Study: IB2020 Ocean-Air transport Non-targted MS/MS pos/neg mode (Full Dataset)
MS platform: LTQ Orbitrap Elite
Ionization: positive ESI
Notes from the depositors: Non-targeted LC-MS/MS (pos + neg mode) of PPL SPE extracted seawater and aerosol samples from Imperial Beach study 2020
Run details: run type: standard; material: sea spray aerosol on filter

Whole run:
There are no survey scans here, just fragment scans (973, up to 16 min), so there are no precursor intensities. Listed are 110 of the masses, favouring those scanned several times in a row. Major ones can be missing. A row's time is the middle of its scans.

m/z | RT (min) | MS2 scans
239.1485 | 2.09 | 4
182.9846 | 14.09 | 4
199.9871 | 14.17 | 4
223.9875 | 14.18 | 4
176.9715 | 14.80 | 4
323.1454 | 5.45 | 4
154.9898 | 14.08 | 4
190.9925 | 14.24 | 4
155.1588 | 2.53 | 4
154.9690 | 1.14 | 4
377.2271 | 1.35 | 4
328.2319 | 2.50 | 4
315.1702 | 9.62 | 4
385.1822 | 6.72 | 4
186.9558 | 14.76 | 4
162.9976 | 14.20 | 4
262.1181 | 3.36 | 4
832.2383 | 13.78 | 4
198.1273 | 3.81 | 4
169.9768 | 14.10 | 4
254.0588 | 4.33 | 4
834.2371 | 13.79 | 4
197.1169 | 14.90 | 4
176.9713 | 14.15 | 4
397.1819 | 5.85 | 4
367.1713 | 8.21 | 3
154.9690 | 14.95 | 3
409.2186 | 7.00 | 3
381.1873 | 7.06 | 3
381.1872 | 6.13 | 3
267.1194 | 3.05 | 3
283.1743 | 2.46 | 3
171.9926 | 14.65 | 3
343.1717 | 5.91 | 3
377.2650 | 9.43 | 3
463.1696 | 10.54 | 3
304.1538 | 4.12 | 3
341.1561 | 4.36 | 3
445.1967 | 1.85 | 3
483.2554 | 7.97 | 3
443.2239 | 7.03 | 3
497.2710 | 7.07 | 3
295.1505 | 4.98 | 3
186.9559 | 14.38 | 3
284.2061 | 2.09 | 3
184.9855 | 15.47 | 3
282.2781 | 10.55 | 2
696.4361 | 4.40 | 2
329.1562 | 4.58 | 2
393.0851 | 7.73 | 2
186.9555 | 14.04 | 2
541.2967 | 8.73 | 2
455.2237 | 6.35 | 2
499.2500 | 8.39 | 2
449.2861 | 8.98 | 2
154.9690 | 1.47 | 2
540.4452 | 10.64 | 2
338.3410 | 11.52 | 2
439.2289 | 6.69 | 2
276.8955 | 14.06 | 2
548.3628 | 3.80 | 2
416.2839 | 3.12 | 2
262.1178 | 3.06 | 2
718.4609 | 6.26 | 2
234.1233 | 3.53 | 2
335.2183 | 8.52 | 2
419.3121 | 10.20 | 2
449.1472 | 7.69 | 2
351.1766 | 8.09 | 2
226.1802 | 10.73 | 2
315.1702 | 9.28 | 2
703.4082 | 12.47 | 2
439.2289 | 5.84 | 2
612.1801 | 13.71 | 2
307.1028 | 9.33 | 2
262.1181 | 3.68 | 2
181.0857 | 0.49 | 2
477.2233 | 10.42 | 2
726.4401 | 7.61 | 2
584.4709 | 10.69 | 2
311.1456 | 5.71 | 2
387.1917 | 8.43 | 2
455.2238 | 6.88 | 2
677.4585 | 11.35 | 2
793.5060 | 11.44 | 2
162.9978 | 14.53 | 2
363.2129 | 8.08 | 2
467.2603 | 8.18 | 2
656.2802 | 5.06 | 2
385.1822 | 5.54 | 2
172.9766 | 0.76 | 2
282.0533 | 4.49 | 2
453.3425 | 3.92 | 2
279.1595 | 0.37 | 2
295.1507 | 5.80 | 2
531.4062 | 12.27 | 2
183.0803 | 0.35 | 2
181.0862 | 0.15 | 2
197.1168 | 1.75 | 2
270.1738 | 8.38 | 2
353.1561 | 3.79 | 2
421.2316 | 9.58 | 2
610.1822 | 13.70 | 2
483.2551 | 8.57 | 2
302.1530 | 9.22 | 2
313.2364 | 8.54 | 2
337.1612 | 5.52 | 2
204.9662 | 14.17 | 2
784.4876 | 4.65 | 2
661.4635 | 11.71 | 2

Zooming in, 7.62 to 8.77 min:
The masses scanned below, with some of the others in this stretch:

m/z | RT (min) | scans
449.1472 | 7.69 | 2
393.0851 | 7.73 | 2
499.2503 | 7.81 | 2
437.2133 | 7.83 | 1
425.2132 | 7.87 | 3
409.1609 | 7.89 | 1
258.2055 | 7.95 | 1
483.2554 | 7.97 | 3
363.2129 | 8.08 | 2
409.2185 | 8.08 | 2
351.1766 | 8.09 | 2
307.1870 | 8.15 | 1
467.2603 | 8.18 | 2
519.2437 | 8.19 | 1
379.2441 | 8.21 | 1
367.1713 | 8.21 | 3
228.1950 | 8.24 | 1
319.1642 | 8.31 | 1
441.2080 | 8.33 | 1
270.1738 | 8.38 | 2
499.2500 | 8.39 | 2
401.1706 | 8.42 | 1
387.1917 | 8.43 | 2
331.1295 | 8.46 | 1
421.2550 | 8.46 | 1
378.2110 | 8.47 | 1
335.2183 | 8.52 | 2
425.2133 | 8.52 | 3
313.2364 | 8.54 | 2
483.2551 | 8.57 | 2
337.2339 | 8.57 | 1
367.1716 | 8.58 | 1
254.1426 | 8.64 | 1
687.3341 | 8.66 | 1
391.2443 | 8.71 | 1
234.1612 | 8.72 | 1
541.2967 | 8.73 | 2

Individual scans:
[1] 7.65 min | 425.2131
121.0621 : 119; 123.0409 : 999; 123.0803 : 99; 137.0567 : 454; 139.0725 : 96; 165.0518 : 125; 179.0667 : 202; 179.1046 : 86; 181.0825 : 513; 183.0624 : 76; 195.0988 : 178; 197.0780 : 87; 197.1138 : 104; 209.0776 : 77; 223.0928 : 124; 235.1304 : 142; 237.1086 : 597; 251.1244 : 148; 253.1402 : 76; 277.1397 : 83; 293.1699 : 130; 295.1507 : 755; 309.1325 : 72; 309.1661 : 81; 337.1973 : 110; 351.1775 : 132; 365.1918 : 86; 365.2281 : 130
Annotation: Likely formula C20H34O8 ([M+Na]+, ion C20H34NaO8+).
Assigned peaks:
  m/z 365.1918 C18H30NaO6+ loss of C2H4O2
  m/z 337.1973 C17H30NaO5+ loss of C3H4O3
  m/z 309.1661 C15H26NaO5+
  m/z 295.1507 C14H24NaO5+
  m/z 277.1397 C14H22NaO4+
  m/z 253.1402 C12H22NaO4+
  m/z 251.1244 C12H20NaO4+
  m/z 237.1086 C11H18NaO4+
  m/z 235.1304 C12H20NaO3+
  m/z 223.0928 C10H16NaO4+
  m/z 209.0776 C9H14NaO4+
  m/z 197.1138 C9H18NaO3+
  m/z 197.0780 C8H14NaO4+
  m/z 195.0988 C9H16NaO3+
  m/z 183.0624 C7H12NaO4+
  m/z 181.0825 C8H14NaO3+
  m/z 179.0667 C8H12NaO3+
  m/z 165.0518 C7H10NaO3+
  m/z 139.0725 C6H12NaO2+
  m/z 137.0567 C6H10NaO2+
  m/z 123.0803 C8H11O+
  m/z 123.0409 C5H8NaO2+
  m/z 121.0621 C6H10NaO+

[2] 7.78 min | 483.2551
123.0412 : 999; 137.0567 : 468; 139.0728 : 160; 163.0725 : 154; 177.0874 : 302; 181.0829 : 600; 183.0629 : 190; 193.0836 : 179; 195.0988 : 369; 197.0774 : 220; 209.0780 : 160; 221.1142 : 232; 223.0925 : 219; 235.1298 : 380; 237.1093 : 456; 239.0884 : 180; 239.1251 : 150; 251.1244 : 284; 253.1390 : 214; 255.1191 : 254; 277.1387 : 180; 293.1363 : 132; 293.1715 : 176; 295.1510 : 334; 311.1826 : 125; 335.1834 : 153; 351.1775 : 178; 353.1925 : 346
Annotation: Ion formula probably C23H40NaO9+. This scan alone may not settle the call.
Assigned peaks:
  m/z 353.1925 C17H30NaO6+
  m/z 351.1775 C17H28NaO6+
  m/z 311.1826 C15H28NaO5+
  m/z 295.1510 C14H24NaO5+
  m/z 293.1715 C15H26NaO4+
  m/z 255.1191 C11H20NaO5+
  m/z 253.1390 C12H22NaO4+
  m/z 251.1244 C12H20NaO4+
  m/z 239.1251 C11H20NaO4+
  m/z 239.0884 C10H16NaO5+
  m/z 237.1093 C11H18NaO4+
  m/z 235.1298 C12H20NaO3+
  m/z 223.0925 C10H16NaO4+
  m/z 221.1142 C11H18NaO3+
  m/z 209.0780 C9H14NaO4+
  m/z 197.0774 C8H14NaO4+
  m/z 195.0988 C9H16NaO3+
  m/z 193.0836 C9H14NaO3+
  m/z 183.0629 C7H12NaO4+
  m/z 181.0829 C8H14NaO3+
  m/z 177.0874 C9H14NaO2+
  m/z 163.0725 C8H12NaO2+
  m/z 139.0728 C6H12NaO2+
  m/z 137.0567 C6H10NaO2+
  m/z 123.0412 C5H8NaO2+

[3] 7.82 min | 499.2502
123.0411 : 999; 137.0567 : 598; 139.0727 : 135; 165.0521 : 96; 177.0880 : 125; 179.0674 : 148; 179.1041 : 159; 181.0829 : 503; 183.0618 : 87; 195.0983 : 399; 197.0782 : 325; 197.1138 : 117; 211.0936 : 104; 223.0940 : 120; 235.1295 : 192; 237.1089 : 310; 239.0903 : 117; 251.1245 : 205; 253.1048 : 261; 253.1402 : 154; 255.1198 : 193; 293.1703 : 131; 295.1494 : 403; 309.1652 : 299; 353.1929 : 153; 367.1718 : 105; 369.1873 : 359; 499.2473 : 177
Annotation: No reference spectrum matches. Ranked ion formulas (unconfirmed): C23H40NaO10+ 0.18. Precursor loses C6H10O4 to 353.1929.

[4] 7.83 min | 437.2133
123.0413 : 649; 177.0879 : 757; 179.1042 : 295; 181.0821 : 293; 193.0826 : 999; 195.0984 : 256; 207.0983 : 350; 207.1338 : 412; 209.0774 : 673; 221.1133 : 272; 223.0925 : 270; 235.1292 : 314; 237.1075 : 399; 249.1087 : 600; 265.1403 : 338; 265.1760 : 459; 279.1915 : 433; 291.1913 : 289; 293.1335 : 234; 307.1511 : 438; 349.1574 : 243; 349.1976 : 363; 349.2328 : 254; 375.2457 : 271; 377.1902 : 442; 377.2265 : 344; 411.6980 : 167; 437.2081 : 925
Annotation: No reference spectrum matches. Formula: undetermined.

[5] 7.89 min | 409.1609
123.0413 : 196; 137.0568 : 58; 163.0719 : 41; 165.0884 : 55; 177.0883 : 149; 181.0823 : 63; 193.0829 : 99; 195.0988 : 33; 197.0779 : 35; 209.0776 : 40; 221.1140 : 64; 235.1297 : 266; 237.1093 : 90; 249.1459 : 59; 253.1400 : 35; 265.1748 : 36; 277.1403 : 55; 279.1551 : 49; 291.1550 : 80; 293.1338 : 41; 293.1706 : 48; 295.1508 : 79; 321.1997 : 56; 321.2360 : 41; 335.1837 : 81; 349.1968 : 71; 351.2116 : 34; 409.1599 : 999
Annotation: Ion formula probably C22H26NaO6+.
Assigned peaks:
  m/z 409.1599 C22H26NaO6+ precursor
  m/z 293.1338 C14H22NaO5+
  m/z 277.1403 C14H22NaO4+
  m/z 237.1093 C11H18NaO4+
  m/z 235.1297 C12H20NaO3+
  m/z 221.1140 C11H18NaO3+
  m/z 209.0776 C9H14NaO4+
  m/z 197.0779 C8H14NaO4+
  m/z 195.0988 C9H16NaO3+
  m/z 193.0829 C9H14NaO3+
  m/z 181.0823 C8H14NaO3+
  m/z 177.0883 C9H14NaO2+
  m/z 165.0884 C8H14NaO2+
  m/z 163.0719 C8H12NaO2+
  m/z 137.0568 C6H10NaO2+
  m/z 123.0413 C5H8NaO2+

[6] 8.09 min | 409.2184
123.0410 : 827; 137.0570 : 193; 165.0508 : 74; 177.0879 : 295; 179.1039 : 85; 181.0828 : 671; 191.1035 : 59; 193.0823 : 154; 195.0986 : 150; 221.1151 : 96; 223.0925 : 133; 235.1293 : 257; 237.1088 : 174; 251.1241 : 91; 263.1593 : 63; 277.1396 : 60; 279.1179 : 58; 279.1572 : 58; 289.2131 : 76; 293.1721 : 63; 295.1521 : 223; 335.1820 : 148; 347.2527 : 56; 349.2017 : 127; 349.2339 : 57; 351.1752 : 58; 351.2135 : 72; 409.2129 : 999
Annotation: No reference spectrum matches. Ranked ion formulas (unconfirmed): C20H34NaO7+ 0.29.

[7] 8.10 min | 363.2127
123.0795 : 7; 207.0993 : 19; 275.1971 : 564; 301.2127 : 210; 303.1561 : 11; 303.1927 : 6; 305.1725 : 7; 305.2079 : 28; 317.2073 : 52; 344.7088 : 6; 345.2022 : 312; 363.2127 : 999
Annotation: Likely formula C19H32O5 ([M+Na]+, ion C19H32NaO5+).
Assigned peaks:
  m/z 363.2127 C19H32NaO5+ precursor
  m/z 345.2022 C19H30NaO4+ loss of H2O
  m/z 317.2073 C18H30NaO3+ loss of CH2O2
  m/z 305.2079 C17H30NaO3+ loss of C2H2O2
  m/z 301.2127 C18H30NaO2+ loss of CH2O3
  m/z 275.1971 C16H28NaO2+ loss of C3H4O3

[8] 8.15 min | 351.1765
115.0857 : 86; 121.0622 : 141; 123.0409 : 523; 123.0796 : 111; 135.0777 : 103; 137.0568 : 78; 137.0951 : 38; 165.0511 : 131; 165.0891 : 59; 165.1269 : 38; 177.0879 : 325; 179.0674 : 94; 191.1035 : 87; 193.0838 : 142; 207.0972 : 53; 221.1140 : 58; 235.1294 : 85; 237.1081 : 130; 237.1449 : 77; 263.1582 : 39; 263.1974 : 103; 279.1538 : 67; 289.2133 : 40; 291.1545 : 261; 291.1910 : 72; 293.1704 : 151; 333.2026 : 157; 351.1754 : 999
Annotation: Ion formula probably C17H28NaO6+. This scan alone may not settle the call.
Assigned peaks:
  m/z 351.1754 C17H28NaO6+ precursor
  m/z 293.1704 C15H26NaO4+ loss of C2H2O2
  m/z 291.1545 C15H24NaO4+ loss of C2H4O2
  m/z 263.1974 C15H28NaO2+ loss of C2O4
  m/z 237.1449 C12H22NaO3+
  m/z 237.1081 C11H18NaO4+
  m/z 235.1294 C12H20NaO3+
  m/z 221.1140 C11H18NaO3+
  m/z 191.1035 C10H16NaO2+
  m/z 179.0674 C8H12NaO3+
  m/z 177.0879 C9H14NaO2+
  m/z 165.1269 C11H17O+
  m/z 165.0511 C7H10NaO3+
  m/z 137.0951 C9H13O+
  m/z 137.0568 C6H10NaO2+
  m/z 135.0777 C7H12NaO+
  m/z 123.0796 C8H11O+
  m/z 123.0409 C5H8NaO2+
  m/z 121.0622 C6H10NaO+

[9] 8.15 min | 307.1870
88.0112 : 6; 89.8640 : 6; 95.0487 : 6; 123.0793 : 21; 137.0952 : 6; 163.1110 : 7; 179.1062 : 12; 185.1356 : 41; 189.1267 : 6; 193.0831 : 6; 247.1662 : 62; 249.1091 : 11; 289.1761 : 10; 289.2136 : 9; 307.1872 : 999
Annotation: Likely formula C16H28O4 ([M+Na]+, ion C16H28NaO4+).
Assigned peaks:
  m/z 307.1872 C16H28NaO4+ precursor
  m/z 289.1761 C16H26NaO3+ loss of H2O
  m/z 249.1091 C12H18NaO4+ loss of C4H10
  m/z 247.1662 C14H24NaO2+ loss of C2H4O2
  m/z 193.0831 C9H14NaO3+
  m/z 189.1267 C13H17O+
  m/z 179.1062 C11H15O2+
  m/z 163.1110 C11H15O+
  m/z 137.0952 C9H13O+
  m/z 123.0793 C8H11O+
  m/z 95.0487 C6H7O+

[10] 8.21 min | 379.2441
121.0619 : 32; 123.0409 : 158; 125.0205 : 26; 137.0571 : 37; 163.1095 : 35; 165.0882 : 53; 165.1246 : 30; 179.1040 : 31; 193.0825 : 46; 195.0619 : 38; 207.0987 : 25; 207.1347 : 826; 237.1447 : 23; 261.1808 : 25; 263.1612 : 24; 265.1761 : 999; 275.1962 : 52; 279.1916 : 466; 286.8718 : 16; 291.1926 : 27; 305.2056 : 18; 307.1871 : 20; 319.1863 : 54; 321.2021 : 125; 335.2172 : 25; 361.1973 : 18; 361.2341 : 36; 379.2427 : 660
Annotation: Likely formula C20H36O5 ([M+Na]+, ion C20H36NaO5+).
Chance of each structure for C20H36O5 [M+Na]+:
  CCC1OC(=O)C(C)C(O)C(C)C(O)C(C)CC(C)C(=O)CCC1C: 0.34
  CCC1OC(=O)C(C)C(O)C(C)C(O)C(C)CCC(=O)C(C)CC1C: 0.15
  CCC1OC(=O)C(C)C(O)C(C)CC(C)CCC(=O)C(C)C(O)C1C: 0.07
  CCC1OC(=O)C(C)C(O)C(C)CC(C)CC(C)C(=O)CC(O)C1C: 0.05
  not listed: 0.39
Assigned peaks:
  m/z 379.2427 C20H36NaO5+ precursor
  m/z 321.2021 C17H30NaO4+ loss of C3H6O
  m/z 319.1863 C17H28NaO4+ loss of C3H8O
  m/z 279.1916 C15H28NaO3+
  m/z 275.1962 C16H28NaO2+
  m/z 265.1761 C14H26NaO3+
  m/z 207.1347 C11H20NaO2+
  m/z 193.0825 C9H14NaO3+
  m/z 165.0882 C8H14NaO2+
  m/z 123.0409 C5H8NaO2+

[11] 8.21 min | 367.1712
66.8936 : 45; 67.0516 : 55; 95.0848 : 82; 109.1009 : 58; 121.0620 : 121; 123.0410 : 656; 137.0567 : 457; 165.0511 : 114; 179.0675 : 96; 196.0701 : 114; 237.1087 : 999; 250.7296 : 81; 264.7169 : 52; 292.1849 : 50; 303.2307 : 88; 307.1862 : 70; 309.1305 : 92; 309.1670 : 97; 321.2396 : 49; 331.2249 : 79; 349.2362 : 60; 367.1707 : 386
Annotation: Likely formula C17H28O7 ([M+Na]+, ion C17H28NaO7+). This scan alone may not settle the call.
Assigned peaks:
  m/z 367.1707 C17H28NaO7+ precursor
  m/z 309.1670 C15H26NaO5+ loss of C2H2O2
  m/z 309.1305 C14H22NaO6+ loss of C3H6O
  m/z 237.1087 C11H18NaO4+
  m/z 179.0675 C8H12NaO3+
  m/z 165.0511 C7H10NaO3+
  m/z 137.0567 C6H10NaO2+
  m/z 123.0410 C5H8NaO2+
  m/z 121.0620 C6H10NaO+
  m/z 109.1009 C8H13+
  m/z 95.0848 C7H11+

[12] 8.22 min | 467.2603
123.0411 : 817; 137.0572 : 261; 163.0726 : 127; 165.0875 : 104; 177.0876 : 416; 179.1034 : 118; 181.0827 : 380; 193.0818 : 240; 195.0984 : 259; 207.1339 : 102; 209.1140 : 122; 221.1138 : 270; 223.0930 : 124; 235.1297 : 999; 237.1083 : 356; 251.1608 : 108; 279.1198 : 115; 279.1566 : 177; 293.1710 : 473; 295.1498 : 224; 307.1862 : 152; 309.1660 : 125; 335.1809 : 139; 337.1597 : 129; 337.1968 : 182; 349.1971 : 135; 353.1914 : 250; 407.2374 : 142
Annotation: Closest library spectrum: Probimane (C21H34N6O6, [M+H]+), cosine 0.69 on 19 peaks; too weak to name it. Ranked ion formulas (unconfirmed): C23H40NaO8+ 0.23. Precursor loses C2H4O2 to 407.2374.

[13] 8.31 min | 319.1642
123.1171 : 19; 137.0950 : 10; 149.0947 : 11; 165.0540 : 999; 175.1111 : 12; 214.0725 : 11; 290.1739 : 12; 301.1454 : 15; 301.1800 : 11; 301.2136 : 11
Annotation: Likely formula C17H22N2O4 ([M+H]+, ion C17H23N2O4+).
Assigned peaks:
  m/z 165.0540 C9H9O3+

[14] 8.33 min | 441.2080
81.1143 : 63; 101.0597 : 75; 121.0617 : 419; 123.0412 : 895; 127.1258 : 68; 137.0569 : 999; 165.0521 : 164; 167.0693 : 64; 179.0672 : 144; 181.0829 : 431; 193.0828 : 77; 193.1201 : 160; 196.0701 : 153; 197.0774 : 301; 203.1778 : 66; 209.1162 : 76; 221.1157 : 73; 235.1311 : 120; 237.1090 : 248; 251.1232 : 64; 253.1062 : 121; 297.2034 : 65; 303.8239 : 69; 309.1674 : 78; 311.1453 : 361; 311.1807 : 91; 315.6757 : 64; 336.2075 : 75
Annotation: Ion formula probably C20H34NaO9+.
Assigned peaks:
  m/z 311.1807 C15H28NaO5+
  m/z 311.1453 C14H24NaO6+
  m/z 309.1674 C17H25O5+
  m/z 297.2034 C15H30NaO4+
  m/z 253.1062 C13H17O5+
  m/z 237.1090 C11H18NaO4+
  m/z 235.1311 C14H19O3+
  m/z 221.1157 C13H17O3+
  m/z 209.1162 C12H17O3+
  m/z 203.1778 C15H23+
  m/z 197.0774 C8H14NaO4+
  m/z 193.0828 C9H14NaO3+
  m/z 181.0829 C8H14NaO3+
  m/z 179.0672 C8H12NaO3+
  m/z 167.0693 C9H11O3+
  m/z 165.0521 C7H10NaO3+
  m/z 137.0569 C6H10NaO2+
  m/z 123.0412 C5H8NaO2+
  m/z 121.0617 C6H10NaO+
  m/z 101.0597 C5H9O2+

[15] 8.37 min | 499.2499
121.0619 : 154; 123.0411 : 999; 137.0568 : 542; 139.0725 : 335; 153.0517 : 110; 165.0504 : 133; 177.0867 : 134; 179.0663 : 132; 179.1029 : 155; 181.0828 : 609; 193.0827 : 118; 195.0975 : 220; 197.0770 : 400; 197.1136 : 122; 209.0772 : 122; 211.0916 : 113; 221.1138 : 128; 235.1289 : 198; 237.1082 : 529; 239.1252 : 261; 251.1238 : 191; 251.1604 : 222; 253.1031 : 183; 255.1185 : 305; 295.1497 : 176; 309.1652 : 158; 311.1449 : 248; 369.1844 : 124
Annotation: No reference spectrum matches. Formula: undetermined.

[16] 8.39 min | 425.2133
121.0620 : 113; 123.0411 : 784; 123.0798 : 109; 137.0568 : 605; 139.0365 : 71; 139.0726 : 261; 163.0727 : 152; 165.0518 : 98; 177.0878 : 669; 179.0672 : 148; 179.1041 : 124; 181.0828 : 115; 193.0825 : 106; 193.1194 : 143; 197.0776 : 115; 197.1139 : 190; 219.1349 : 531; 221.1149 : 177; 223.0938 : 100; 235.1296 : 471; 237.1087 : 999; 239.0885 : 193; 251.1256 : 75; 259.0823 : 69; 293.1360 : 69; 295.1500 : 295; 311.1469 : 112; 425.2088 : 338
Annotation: Likely formula C20H34O8 ([M+Na]+, ion C20H34NaO8+).
Assigned peaks:
  m/z 425.2088 C20H34NaO8+ precursor
  m/z 311.1469 C16H23O6+
  m/z 295.1500 C14H24NaO5+
  m/z 239.0885 C10H16NaO5+
  m/z 237.1087 C11H18NaO4+
  m/z 235.1296 C12H20NaO3+
  m/z 223.0938 C10H16NaO4+
  m/z 219.1349 C12H20NaO2+
  m/z 197.1139 C9H18NaO3+
  m/z 197.0776 C8H14NaO4+
  m/z 193.1194 C10H18NaO2+
  m/z 193.0825 C9H14NaO3+
  m/z 181.0828 C8H14NaO3+
  m/z 179.1041 C9H16NaO2+
  m/z 179.0672 C8H12NaO3+
  m/z 177.0878 C9H14NaO2+
  m/z 165.0518 C7H10NaO3+
  m/z 163.0727 C8H12NaO2+
  m/z 139.0726 C6H12NaO2+
  m/z 139.0365 C5H8NaO3+
  m/z 137.0568 C6H10NaO2+
  m/z 123.0798 C8H11O+
  m/z 123.0411 C5H8NaO2+
  m/z 121.0620 C6H10NaO+

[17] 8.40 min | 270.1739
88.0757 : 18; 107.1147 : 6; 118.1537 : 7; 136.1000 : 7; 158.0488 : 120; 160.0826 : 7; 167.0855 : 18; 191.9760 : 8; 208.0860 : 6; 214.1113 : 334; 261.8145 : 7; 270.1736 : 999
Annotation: Likely formula C12H23N5S ([M+H]+, ion C12H24N5S+).
Chance of each structure for C12H23N5S [M+H]+:
  CSc1nc(NCC(C)C)nc(NCC(C)C)n1: 0.08
  CSc1nc(NC(C)(C)C)nc(NC(C)(C)C)n1: 0.07
  not listed: 0.85
Assigned peaks:
  m/z 270.1736 C12H24N5S+ precursor
  m/z 214.1113 C8H16N5S+ loss of C4H8

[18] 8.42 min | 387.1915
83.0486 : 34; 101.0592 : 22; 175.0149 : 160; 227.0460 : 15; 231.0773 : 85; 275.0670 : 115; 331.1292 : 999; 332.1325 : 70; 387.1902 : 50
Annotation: Ion formula probably C21H27N2O5+. This scan alone may not settle the call.

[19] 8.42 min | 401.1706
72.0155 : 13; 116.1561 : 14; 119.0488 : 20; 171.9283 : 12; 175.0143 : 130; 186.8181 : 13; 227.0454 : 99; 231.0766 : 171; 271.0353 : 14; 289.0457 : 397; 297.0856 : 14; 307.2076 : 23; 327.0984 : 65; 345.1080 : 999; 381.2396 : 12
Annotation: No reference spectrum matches. Ranked ion formulas (unconfirmed): C19H30O7P+ 0.28; C24H26NaO4+ 0.09. Precursor loses C4H8 to 345.1080.

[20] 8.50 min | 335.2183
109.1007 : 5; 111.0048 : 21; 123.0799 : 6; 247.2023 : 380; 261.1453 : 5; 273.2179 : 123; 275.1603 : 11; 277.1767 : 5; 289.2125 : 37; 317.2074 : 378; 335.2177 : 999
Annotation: Likely formula C18H32O4 ([M+Na]+, ion C18H32NaO4+).
Assigned peaks:
  m/z 335.2177 C18H32NaO4+ precursor
  m/z 317.2074 C18H30NaO3+ loss of H2O
  m/z 289.2125 C17H30NaO2+ loss of CH2O2
  m/z 273.2179 C17H30NaO+ loss of CH2O3
  m/z 247.2023 C15H28NaO+ loss of C3H4O3
  m/z 111.0048 C3H4NaO3+

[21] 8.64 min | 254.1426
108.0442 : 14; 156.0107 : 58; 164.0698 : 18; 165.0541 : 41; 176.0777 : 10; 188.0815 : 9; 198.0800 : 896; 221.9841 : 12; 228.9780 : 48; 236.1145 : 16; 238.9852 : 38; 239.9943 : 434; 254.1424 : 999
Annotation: [M+H]+ of C11H19N5S, probably Irgarol, CSc1nc(NC2CC2)nc(NC(C)(C)C)n1.
Chance of each structure for C11H19N5S [M+H]+:
  Irgarol, CSc1nc(NC2CC2)nc(NC(C)(C)C)n1: 0.84
  not listed: 0.16
Assigned peaks:
  m/z 254.1424 C11H20N5S+ precursor
  m/z 198.0800 C7H12N5S+ (*Nc1nc(NC2CC2)nc(SC)n1)

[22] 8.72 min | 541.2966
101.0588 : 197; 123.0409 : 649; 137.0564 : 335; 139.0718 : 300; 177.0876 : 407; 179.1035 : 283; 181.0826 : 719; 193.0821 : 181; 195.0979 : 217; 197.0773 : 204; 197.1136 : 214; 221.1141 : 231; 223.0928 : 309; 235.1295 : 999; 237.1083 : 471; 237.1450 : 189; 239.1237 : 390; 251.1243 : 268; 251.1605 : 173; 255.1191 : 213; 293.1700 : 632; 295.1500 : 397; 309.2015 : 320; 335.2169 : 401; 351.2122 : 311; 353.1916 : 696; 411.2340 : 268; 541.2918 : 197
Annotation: Likely formula C26H46O10 ([M+Na]+, ion C26H46NaO10+).
Assigned peaks:
  m/z 541.2918 C26H46NaO10+ precursor
  m/z 411.2340 C20H36NaO7+
  m/z 353.1916 C17H30NaO6+
  m/z 351.2122 C18H32NaO5+
  m/z 335.2169 C18H32NaO4+
  m/z 309.2015 C16H30NaO4+
  m/z 295.1500 C14H24NaO5+
  m/z 293.1700 C15H26NaO4+
  m/z 255.1191 C11H20NaO5+
  m/z 251.1605 C13H24NaO3+
  m/z 251.1243 C12H20NaO4+
  m/z 239.1237 C11H20NaO4+
  m/z 237.1450 C12H22NaO3+
  m/z 237.1083 C11H18NaO4+
  m/z 235.1295 C12H20NaO3+
  m/z 223.0928 C10H16NaO4+
  m/z 221.1141 C11H18NaO3+
  m/z 197.1136 C9H18NaO3+
  m/z 197.0773 C8H14NaO4+
  m/z 195.0979 C9H16NaO3+
  m/z 193.0821 C9H14NaO3+
  m/z 181.0826 C8H14NaO3+
  m/z 179.1035 C9H16NaO2+
  m/z 177.0876 C9H14NaO2+
  m/z 139.0718 C6H12NaO2+
  m/z 137.0564 C6H10NaO2+
  m/z 123.0409 C5H8NaO2+
  m/z 101.0588 C5H9O2+

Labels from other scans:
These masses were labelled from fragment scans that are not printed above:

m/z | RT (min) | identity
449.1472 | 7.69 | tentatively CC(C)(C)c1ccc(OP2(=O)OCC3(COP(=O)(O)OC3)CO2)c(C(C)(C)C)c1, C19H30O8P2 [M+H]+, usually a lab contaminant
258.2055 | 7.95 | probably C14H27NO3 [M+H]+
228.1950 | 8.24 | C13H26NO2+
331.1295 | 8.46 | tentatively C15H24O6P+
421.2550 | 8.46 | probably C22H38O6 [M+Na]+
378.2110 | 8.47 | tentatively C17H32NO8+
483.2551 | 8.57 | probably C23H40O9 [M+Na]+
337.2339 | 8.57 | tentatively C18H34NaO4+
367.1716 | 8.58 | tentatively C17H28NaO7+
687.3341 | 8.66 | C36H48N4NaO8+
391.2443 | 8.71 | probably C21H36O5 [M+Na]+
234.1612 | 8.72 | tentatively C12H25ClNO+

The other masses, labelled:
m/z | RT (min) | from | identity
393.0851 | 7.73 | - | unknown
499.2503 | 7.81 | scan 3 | unknown
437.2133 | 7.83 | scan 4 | unknown
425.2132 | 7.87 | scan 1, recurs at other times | probably C20H34O8 [M+Na]+ (perhaps background, or a peak's tail)
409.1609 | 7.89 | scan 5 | tentatively C22H26NaO6+
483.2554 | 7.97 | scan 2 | tentatively C23H40NaO9+
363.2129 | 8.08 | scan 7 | probably C19H32O5 [M+Na]+
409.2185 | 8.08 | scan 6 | unknown
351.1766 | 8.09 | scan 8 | tentatively C17H28NaO6+
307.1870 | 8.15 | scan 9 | probably C16H28O4 [M+Na]+
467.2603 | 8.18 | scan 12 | unknown
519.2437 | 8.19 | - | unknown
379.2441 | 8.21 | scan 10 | probably C20H36O5 [M+Na]+
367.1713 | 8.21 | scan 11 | probably C17H28O7 [M+Na]+
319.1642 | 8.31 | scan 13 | probably C17H22N2O4 [M+H]+
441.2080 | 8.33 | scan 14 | tentatively C20H34NaO9+
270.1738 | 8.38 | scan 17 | probably C12H23N5S [M+H]+
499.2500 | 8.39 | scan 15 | unknown
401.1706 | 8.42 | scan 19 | unknown
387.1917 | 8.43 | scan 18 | tentatively C21H27N2O5+
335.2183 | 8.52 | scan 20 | probably C18H32O4 [M+Na]+
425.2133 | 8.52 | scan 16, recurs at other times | probably C20H34O8 [M+Na]+ (perhaps background, or a peak's tail)
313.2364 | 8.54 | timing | probably [M+H]+ of the molecule that gives 335.2183 (C18H32O4)
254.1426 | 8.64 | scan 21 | likely Irgarol, C11H19N5S [M+H]+
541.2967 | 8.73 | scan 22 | probably C26H46O10 [M+Na]+

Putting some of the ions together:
- At 8.52 min, 2 masses probably come from one molecule, C18H32O4: 335.2183 [M+Na]+ and 313.2364 [M+H]+.